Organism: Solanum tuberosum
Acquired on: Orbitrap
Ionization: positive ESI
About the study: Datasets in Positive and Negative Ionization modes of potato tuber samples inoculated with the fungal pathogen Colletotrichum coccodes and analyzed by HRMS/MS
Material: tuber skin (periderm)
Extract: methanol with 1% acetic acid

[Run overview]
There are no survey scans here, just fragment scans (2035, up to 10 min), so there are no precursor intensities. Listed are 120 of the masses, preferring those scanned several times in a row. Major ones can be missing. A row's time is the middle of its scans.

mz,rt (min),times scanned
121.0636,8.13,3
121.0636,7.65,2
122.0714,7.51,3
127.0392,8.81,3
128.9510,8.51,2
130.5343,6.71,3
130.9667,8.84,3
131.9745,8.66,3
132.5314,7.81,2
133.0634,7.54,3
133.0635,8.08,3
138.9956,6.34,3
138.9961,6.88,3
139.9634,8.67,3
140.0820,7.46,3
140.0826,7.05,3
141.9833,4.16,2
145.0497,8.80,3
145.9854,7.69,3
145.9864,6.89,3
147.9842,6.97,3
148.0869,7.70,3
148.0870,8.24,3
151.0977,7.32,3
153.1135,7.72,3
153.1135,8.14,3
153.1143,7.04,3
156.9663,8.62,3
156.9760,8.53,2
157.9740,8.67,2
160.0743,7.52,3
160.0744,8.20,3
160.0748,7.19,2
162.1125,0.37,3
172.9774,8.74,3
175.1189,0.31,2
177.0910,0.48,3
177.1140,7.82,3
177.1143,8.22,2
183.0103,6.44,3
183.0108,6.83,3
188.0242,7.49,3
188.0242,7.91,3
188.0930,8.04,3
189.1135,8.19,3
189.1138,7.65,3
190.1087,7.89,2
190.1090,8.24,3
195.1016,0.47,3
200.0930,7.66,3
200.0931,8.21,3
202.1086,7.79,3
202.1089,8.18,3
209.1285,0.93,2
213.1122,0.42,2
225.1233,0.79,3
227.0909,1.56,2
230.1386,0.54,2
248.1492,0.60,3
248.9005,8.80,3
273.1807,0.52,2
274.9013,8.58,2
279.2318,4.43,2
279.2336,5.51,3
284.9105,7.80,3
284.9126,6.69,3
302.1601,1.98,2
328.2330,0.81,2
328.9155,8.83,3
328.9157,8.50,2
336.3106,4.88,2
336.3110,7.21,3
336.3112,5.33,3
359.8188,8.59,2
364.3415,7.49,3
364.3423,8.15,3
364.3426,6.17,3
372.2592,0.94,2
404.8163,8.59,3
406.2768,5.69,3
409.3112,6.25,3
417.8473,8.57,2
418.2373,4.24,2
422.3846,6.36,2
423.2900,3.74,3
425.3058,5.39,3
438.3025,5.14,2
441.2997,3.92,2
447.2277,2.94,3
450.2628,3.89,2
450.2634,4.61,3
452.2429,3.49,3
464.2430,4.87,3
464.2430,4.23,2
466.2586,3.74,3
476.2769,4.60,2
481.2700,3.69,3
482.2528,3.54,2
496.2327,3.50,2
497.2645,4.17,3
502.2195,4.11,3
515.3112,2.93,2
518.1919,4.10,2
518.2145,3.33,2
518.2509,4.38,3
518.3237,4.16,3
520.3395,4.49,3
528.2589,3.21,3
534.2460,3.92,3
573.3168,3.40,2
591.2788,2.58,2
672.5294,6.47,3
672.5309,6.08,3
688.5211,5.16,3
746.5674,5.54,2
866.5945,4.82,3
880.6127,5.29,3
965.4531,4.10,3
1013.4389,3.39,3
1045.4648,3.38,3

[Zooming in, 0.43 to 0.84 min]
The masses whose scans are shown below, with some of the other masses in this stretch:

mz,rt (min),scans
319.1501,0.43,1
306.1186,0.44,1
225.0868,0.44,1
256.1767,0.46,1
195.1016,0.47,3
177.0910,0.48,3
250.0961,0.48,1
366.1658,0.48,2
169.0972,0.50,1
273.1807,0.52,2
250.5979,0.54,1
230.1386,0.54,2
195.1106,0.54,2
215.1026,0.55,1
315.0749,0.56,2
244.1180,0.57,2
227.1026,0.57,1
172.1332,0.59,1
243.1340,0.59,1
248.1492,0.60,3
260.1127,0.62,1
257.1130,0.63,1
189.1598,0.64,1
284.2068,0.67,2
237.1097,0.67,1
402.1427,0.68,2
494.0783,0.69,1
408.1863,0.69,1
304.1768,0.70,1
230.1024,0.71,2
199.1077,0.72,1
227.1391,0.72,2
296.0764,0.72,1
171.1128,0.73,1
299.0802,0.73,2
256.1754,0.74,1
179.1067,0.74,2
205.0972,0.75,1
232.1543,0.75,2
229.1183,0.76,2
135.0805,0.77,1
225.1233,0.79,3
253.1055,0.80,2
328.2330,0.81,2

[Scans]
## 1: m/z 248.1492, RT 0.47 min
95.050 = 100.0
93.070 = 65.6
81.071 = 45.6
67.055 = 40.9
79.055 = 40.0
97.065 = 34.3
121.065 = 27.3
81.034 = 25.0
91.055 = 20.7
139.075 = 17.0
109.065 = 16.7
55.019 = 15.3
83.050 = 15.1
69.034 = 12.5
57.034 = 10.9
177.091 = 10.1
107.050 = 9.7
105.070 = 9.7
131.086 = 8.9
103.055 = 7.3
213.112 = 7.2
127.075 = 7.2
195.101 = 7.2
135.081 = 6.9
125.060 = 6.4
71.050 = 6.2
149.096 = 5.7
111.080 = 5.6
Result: Likely formula C11H18O5 ([M+NH4]+, ion C11H22NO5+). Estimated probability 0.97.
Peak assignments: 55.019 C3H3O+; 57.034 C3H5O+; 67.055 C5H7+; 69.034 C4H5O+; 71.050 C4H7O+; 79.055 C6H7+; 81.034 C5H5O+; 81.071 C6H9+; 83.050 C5H7O+; 91.055 C7H7+; 93.070 C7H9+; 95.050 C6H7O+; 97.065 C6H9O+; 103.055 C8H7+; 105.070 C8H9+; 107.050 C7H7O+; 109.065 C7H9O+; 111.080 C7H11O+; 121.065 C8H9O+; 125.060 C7H9O2+; 127.075 C7H11O2+; 131.086 C10H11+; 135.081 C9H11O+; 139.075 C8H11O2+; 149.096 C10H13O+; 177.091 C11H13O2+; 195.101 C11H15O3+ (2 H2O + NH3 lost); 213.112 C11H17O4+ (H2O + NH3 lost)

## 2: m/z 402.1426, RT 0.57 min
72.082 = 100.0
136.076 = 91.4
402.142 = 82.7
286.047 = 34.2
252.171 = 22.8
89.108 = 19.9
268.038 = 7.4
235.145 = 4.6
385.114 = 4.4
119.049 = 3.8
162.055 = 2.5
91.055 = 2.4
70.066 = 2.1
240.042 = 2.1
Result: Tentative composition C18H25KN3O5+. Estimated probability 0.51.
Peak assignments: 72.082 C4H10N+; 89.108 C4H13N2+; 136.076 C8H10NO+; 235.145 C13H19N2O2+; 252.171 C13H22N3O2+; 268.038 C13H11KNO3+; 286.047 C13H13KNO4+; 402.142 C18H25KN3O5+ (precursor)

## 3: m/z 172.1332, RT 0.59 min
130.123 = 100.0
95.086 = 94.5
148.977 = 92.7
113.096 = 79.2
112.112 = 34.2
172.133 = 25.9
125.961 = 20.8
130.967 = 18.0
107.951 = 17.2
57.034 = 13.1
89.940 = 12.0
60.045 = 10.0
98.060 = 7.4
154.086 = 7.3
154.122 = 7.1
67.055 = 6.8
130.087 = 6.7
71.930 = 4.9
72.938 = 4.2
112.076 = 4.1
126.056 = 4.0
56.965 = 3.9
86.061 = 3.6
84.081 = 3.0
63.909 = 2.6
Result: Composition C9H18NO2+; not identified further. Estimated probability 1.00.
Peak assignments: 57.034 C3H5O+; 60.045 C2H6NO+; 67.055 C5H7+; 95.086 C7H11+ (C2H7NO2 lost); 98.060 C5H8NO+ (C4H10O lost); 112.076 C6H10NO+ (C3H8O lost); 112.112 C7H14N+ (C2H4O2 lost); 113.096 C7H13O+ (C2H5NO lost); 130.087 C6H12NO2+ (C3H6 lost); 130.123 C7H16NO+ (C2H2O lost); 154.122 C9H16NO+ (H2O lost); 172.133 C9H18NO2+ (precursor)

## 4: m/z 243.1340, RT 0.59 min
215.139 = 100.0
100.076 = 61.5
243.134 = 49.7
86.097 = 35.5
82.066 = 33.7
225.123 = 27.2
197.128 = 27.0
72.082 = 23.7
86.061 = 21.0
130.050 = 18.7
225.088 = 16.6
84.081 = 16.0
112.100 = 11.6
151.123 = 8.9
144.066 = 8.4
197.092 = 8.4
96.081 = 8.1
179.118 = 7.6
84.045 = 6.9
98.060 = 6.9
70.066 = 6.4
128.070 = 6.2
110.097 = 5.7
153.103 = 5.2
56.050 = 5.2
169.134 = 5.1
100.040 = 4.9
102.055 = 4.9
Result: Likely formula C11H18N2O4 ([M+H]+, ion C11H19N2O4+). Estimated probability 0.83.
Peak assignments: 56.050 C3H6N+; 70.066 C4H8N+; 72.082 C4H10N+; 82.066 C5H8N+; 84.045 C4H6NO+; 84.081 C5H10N+; 86.061 C4H8NO+; 86.097 C5H12N+; 96.081 C6H10N+; 98.060 C5H8NO+; 100.040 C4H6NO2+; 100.076 C5H10NO+; 102.055 C4H8NO2+; 110.097 C7H12N+; 128.070 C6H10NO2+; 130.050 C5H8NO3+; 144.066 C6H10NO3+ (C5H9NO lost); 151.123 C9H15N2+ (C2H4O4 lost); 153.103 C8H13N2O+ (C3H6O3 lost); 169.134 C9H17N2O+ (C2H2O3 lost); 179.118 C10H15N2O+ (CH2O2 + H2O lost); 197.092 C9H13N2O3+ (C2H6O lost); 197.128 C10H17N2O2+ (CH2O2 lost); 215.139 C10H19N2O3+ (CO lost); 225.123 C11H17N2O3+ (H2O lost); 243.134 C11H19N2O4+ (precursor)

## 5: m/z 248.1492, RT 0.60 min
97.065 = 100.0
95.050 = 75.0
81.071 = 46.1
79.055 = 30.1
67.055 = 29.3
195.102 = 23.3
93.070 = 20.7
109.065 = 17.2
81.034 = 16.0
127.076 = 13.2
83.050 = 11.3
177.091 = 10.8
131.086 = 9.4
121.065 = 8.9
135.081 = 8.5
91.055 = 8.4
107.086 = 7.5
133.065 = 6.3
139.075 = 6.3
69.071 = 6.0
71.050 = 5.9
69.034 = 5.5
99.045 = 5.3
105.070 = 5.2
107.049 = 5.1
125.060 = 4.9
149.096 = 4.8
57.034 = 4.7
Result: Likely formula C11H18O5 ([M+NH4]+, ion C11H22NO5+). Estimated probability 0.97.
Peak assignments: 57.034 C3H5O+; 67.055 C5H7+; 69.034 C4H5O+; 69.071 C5H9+; 71.050 C4H7O+; 79.055 C6H7+; 81.034 C5H5O+; 81.071 C6H9+; 83.050 C5H7O+; 91.055 C7H7+; 93.070 C7H9+; 95.050 C6H7O+; 97.065 C6H9O+; 99.045 C5H7O2+; 105.070 C8H9+; 107.049 C7H7O+; 107.086 C8H11+; 109.065 C7H9O+; 121.065 C8H9O+; 125.060 C7H9O2+; 127.076 C7H11O2+; 131.086 C10H11+; 133.065 C9H9O+; 135.081 C9H11O+; 139.075 C8H11O2+; 149.096 C10H13O+; 177.091 C11H13O2+; 195.102 C11H15O3+ (2 H2O + NH3 lost)

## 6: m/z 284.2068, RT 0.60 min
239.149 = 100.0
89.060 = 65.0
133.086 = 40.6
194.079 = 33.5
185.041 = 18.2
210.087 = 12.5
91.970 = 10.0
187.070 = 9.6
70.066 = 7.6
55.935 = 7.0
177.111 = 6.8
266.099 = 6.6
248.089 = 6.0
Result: Likely formula C12H26O6 ([M+NH4]+, ion C12H30NO6+). A better scan would help confirm this. Estimated probability 0.83.
Peak assignments: 89.060 C4H9O2+; 133.086 C6H13O3+; 239.149 C10H23O6+ (C2H7N lost)

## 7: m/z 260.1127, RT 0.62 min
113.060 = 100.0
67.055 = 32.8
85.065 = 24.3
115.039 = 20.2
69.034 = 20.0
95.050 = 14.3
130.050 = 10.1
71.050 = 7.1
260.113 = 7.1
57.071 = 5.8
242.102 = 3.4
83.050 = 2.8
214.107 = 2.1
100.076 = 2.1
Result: Likely formula C11H17NO6 ([M+H]+, ion C11H18NO6+). Estimated probability 0.75.
Peak assignments: 57.071 C4H9+; 67.055 C5H7+; 69.034 C4H5O+; 71.050 C4H7O+; 85.065 C5H9O+; 95.050 C6H7O+; 113.060 C6H9O2+; 115.039 C5H7O3+; 130.050 C5H8NO3+; 260.113 C11H18NO6+ (precursor)

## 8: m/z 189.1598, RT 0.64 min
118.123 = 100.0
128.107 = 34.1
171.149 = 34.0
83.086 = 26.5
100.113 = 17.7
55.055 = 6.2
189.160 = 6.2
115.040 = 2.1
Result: Composition C9H21N2O2+; not identified further. Estimated probability 1.00. Class: Carboxylic acids and derivatives.
Peak assignments: 55.055 C4H7+; 83.086 C6H11+; 100.113 C6H14N+ (C3H7NO2 lost); 118.123 C6H16NO+ (C3H5NO lost); 128.107 C7H14NO+ (C2H7NO lost); 171.149 C9H19N2O+ (H2O lost); 189.160 C9H21N2O2+ (precursor)

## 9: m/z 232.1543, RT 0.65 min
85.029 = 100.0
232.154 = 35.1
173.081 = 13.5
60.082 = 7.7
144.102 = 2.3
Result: Lipid CAR 4:0 (C11H22NO4, [M]+), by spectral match. Branching and the place of the chain on the backbone are not determined. Class: acylcarnitine.
Peak assignments: 60.082 C3H10N+; 85.029 C4H5O2+; 144.102 C7H14NO2+ (C4H8O2 lost); 173.081 C8H13O4+ (C3H9N lost); 232.154 C11H22NO4+ (precursor)

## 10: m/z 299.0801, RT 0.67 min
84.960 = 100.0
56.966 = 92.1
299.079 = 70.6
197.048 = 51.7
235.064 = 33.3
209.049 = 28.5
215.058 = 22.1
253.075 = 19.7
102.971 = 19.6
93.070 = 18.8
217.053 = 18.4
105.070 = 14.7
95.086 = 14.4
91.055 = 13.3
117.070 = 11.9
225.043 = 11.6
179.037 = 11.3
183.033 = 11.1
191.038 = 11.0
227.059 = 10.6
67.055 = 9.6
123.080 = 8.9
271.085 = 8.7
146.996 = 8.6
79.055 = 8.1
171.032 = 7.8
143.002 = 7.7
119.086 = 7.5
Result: Probably not a sample metabolite as such: calcium adduct ion, CaC13H18NO3Na+. Estimated probability 0.61.

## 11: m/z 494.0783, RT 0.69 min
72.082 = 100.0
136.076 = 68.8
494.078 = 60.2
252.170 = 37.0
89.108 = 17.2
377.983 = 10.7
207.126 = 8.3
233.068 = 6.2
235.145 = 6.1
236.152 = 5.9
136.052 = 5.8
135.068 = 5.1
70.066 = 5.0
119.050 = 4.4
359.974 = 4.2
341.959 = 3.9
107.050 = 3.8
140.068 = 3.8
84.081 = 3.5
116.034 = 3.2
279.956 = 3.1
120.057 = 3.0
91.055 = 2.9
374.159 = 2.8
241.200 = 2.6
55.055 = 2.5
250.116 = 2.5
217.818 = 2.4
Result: Fragments with one fitting formula: 136.076 C8H10NO+, 89.108 C4H13N2+, 72.082 C4H10N+. No formula scored well. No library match.

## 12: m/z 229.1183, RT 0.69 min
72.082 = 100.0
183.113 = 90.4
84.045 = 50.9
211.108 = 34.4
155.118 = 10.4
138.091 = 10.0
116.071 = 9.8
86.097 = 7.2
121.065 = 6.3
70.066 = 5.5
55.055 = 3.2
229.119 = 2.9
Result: Likely formula C10H16N2O4 ([M+H]+, ion C10H17N2O4+). Estimated probability 0.96. Class: Carboxylic acids and derivatives.
Peak assignments: 70.066 C4H8N+; 72.082 C4H10N+; 84.045 C4H6NO+; 86.097 C5H12N+; 116.071 C5H10NO2+; 121.065 C8H9O+; 138.091 C8H12NO+ (C2H5NO3 lost); 155.118 C8H15N2O+ (C2H2O3 lost); 183.113 C9H15N2O2+ (CH2O2 lost); 211.108 C10H15N2O3+ (H2O lost); 229.119 C10H17N2O4+ (precursor)
Chance of each structure for C10H16N2O4 [M+H]+: 0.48 3-(3,6-dioxo-5-propan-2-ylpiperazin-2-yl)propanoic acid, CC(C)C1NC(=O)C(CCC(=O)O)NC1=O; 0.08 Pyroglutamylvaline, CC(C)C(NC(=O)C1CCC(=O)N1)C(=O)O; 0.44 other

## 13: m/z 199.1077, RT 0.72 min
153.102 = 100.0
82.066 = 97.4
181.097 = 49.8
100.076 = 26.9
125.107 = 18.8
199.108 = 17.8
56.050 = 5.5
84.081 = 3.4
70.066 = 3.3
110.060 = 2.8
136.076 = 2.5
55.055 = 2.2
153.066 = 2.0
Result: Likely formula C9H14N2O3 ([M+H]+, ion C9H15N2O3+). Estimated probability 0.84. Class: Carboxylic acids and derivatives.
Peak assignments: 56.050 C3H6N+; 82.066 C5H8N+; 100.076 C5H10NO+ (C4H5NO2 lost); 125.107 C7H13N2+ (C2H2O3 lost); 153.102 C8H13N2O+ (CH2O2 lost); 181.097 C9H13N2O2+ (H2O lost); 199.108 C9H15N2O3+ (precursor)
Chance of each structure for C9H14N2O3 [M+H]+: 0.06 CC1NC(=O)C2CCCC(O)N2C1=O (in silico); 0.04 CC1NC(=O)C2CC(O)CCN2C1=O (in silico); 0.90 other

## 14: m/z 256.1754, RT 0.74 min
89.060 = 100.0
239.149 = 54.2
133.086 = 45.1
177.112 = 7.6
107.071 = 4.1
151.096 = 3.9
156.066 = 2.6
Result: [M+NH4]+ of C10H22O6: pentaethylene glycol, OCCOCCOCCOCCOCCO. Estimated probability 0.91. Class: Organooxygen compounds.
Peak assignments: 89.060 C4H9O2+; 107.071 C4H11O3+; 133.086 C6H13O3+; 177.112 C8H17O4+; 239.149 C10H23O6+ (NH3 lost)
Chance of each structure for C10H22O6 [M+NH4]+: 0.91 pentaethylene glycol, OCCOCCOCCOCCOCCO; 0.09 other

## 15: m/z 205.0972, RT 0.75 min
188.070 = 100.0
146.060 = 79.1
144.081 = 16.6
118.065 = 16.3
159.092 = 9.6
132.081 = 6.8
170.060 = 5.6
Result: Level 2: Tryptophan | C11H12N2O2 | [M+H]+ | NC(Cc1c[nH]c2ccccc12)C(=O)O The spectrum does not separate it from O=C(O)CNCc1c[nH]c2ccccc12. Compound class: Indoles and derivatives.
Peak assignments: 118.065 C8H8N+ (C3H5NO2 lost); 132.081 C9H10N+ (C2H3NO2 lost); 144.081 C10H10N+ (CH3NO2 lost); 146.060 C9H8NO+ (C2H5NO lost); 159.092 C10H11N2+ (CH2O2 lost); 170.060 C11H8NO+ (H2O + NH3 lost); 188.070 C11H10NO2+ (NH3 lost)

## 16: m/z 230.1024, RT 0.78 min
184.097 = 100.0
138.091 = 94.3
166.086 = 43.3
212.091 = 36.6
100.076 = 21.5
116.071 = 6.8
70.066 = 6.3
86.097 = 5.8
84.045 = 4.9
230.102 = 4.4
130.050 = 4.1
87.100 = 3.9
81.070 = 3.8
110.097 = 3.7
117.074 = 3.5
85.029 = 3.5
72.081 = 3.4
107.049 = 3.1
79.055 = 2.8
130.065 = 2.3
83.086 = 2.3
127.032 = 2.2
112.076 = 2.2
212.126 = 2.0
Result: Likely formula C10H15NO5 ([M+H]+, ion C10H16NO5+). Estimated probability 0.87. Class: Carboxylic acids and derivatives.
Peak assignments: 70.066 C4H8N+; 84.045 C4H6NO+; 86.097 C5H12N+; 100.076 C5H10NO+; 116.071 C5H10NO2+; 130.050 C5H8NO3+; 138.091 C8H12NO+ (C2H4O4 lost); 166.086 C9H12NO2+ (CH2O2 + H2O lost); 184.097 C9H14NO3+ (CH2O2 lost); 212.091 C10H14NO4+ (H2O lost); 230.102 C10H16NO5+ (precursor)
Chance of each structure for C10H15NO5 [M+H]+: 0.44 2-(2-oxopiperidin-1-yl)pentanedioic acid, O=C(O)CCC(C(=O)O)N1CCCCC1=O; 0.08 CC(C)C(C(=O)O)N1C(=O)CCC1C(=O)O (in silico); 0.48 other

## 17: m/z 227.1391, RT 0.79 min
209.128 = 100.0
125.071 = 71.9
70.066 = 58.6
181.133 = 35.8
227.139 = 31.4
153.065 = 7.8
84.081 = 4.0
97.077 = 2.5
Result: Likely formula C11H18N2O3 ([M+H]+, ion C11H19N2O3+). Estimated probability 0.82.
Peak assignments: 70.066 C4H8N+; 125.071 C6H9N2O+; 153.065 C7H9N2O2+ (C4H10O lost); 181.133 C10H17N2O+ (CH2O2 lost); 209.128 C11H17N2O2+ (H2O lost); 227.139 C11H19N2O3+ (precursor)

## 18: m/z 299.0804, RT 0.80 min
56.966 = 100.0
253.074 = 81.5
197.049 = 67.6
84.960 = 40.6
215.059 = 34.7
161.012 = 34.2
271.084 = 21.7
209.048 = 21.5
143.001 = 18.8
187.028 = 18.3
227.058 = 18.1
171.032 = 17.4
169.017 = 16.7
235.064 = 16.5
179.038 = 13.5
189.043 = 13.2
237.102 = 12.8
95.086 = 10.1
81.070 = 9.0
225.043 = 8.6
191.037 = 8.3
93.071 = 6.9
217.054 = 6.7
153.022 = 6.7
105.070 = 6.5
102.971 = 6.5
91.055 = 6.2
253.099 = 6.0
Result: Probably not a sample metabolite as such: calcium adduct ion, CaC13H18NO3Na+. Estimated probability 0.61.

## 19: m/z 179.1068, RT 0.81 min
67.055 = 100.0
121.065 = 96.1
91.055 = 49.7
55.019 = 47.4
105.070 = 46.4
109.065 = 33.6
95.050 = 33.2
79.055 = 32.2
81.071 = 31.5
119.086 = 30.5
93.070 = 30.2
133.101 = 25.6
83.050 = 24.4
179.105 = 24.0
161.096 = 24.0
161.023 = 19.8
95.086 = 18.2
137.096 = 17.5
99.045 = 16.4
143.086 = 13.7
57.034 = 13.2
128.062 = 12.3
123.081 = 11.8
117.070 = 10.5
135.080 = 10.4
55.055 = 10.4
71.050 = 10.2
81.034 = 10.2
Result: Composition C11H15O2+; not identified further. Estimated probability 1.00.
Peak assignments: 55.019 C3H3O+; 55.055 C4H7+; 57.034 C3H5O+; 67.055 C5H7+; 71.050 C4H7O+; 79.055 C6H7+; 81.034 C5H5O+ (C6H10O lost); 81.071 C6H9+ (C5H6O2 lost); 83.050 C5H7O+ (C6H8O lost); 91.055 C7H7+ (C4H8O2 lost); 93.070 C7H9+ (C4H6O2 lost); 95.050 C6H7O+ (C5H8O lost); 95.086 C7H11+ (C4H4O2 lost); 99.045 C5H7O2+ (C6H8 lost); 105.070 C8H9+ (C3H6O2 lost); 109.065 C7H9O+ (C4H6O lost); 117.070 C9H9+ (C2H6O2 lost); 119.086 C9H11+ (C2H4O2 lost); 121.065 C8H9O+ (C3H6O lost); 123.081 C8H11O+ (C3H4O lost); 128.062 C10H8+•; 133.101 C10H13+ (CH2O2 lost); 135.080 C9H11O+ (C2H4O lost); 137.096 C9H13O+ (C2H2O lost); 143.086 C11H11+ (2 H2O lost); 161.096 C11H13O+ (H2O lost); 179.105 C11H15O2+ (precursor)

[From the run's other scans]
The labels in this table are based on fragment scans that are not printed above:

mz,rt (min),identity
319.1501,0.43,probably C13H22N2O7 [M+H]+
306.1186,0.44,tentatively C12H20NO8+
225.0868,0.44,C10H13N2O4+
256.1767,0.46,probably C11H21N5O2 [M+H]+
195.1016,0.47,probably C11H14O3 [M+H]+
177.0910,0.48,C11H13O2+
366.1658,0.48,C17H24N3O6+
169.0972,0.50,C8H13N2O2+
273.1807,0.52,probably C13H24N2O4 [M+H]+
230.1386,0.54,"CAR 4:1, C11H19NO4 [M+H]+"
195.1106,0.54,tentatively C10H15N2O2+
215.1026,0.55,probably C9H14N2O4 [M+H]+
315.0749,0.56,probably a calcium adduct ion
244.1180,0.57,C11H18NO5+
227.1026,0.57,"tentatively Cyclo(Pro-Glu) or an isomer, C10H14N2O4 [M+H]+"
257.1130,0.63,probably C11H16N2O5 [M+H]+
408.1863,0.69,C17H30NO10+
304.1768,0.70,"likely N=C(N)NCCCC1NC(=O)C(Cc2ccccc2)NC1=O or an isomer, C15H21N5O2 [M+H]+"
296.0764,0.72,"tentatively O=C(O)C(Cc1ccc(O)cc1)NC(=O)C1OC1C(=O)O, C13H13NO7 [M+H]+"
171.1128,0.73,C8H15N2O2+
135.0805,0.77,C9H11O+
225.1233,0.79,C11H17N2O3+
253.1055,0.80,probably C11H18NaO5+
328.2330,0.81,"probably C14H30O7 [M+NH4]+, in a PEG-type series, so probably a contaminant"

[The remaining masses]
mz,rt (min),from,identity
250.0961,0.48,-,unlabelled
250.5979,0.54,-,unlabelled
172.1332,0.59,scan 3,C9H18NO2+
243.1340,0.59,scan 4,probably C11H18N2O4 [M+H]+
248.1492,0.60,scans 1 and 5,probably C11H18O5 [M+NH4]+
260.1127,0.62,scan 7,probably C11H17NO6 [M+H]+
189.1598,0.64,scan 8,C9H21N2O2+
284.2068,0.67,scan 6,"probably C12H26O6 [M+NH4]+, in a PEG-type series, so probably a contaminant"
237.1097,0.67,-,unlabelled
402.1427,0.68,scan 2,tentatively C18H25KN3O5+
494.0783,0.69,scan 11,unlabelled
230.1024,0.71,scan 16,probably C10H15NO5 [M+H]+
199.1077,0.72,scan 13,probably C9H14N2O3 [M+H]+
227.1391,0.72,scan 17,probably C11H18N2O3 [M+H]+
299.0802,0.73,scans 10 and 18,probably a calcium adduct ion
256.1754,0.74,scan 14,"pentaethylene glycol, C10H22O6 [M+NH4]+, usually a lab contaminant"
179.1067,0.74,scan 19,C11H15O2+
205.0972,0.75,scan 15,"putatively Tryptophan or an isomer, C11H12N2O2 [M+H]+"
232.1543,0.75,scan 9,"putatively CAR 4:0, C11H22NO4 [M]+"
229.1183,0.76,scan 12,probably C10H16N2O4 [M+H]+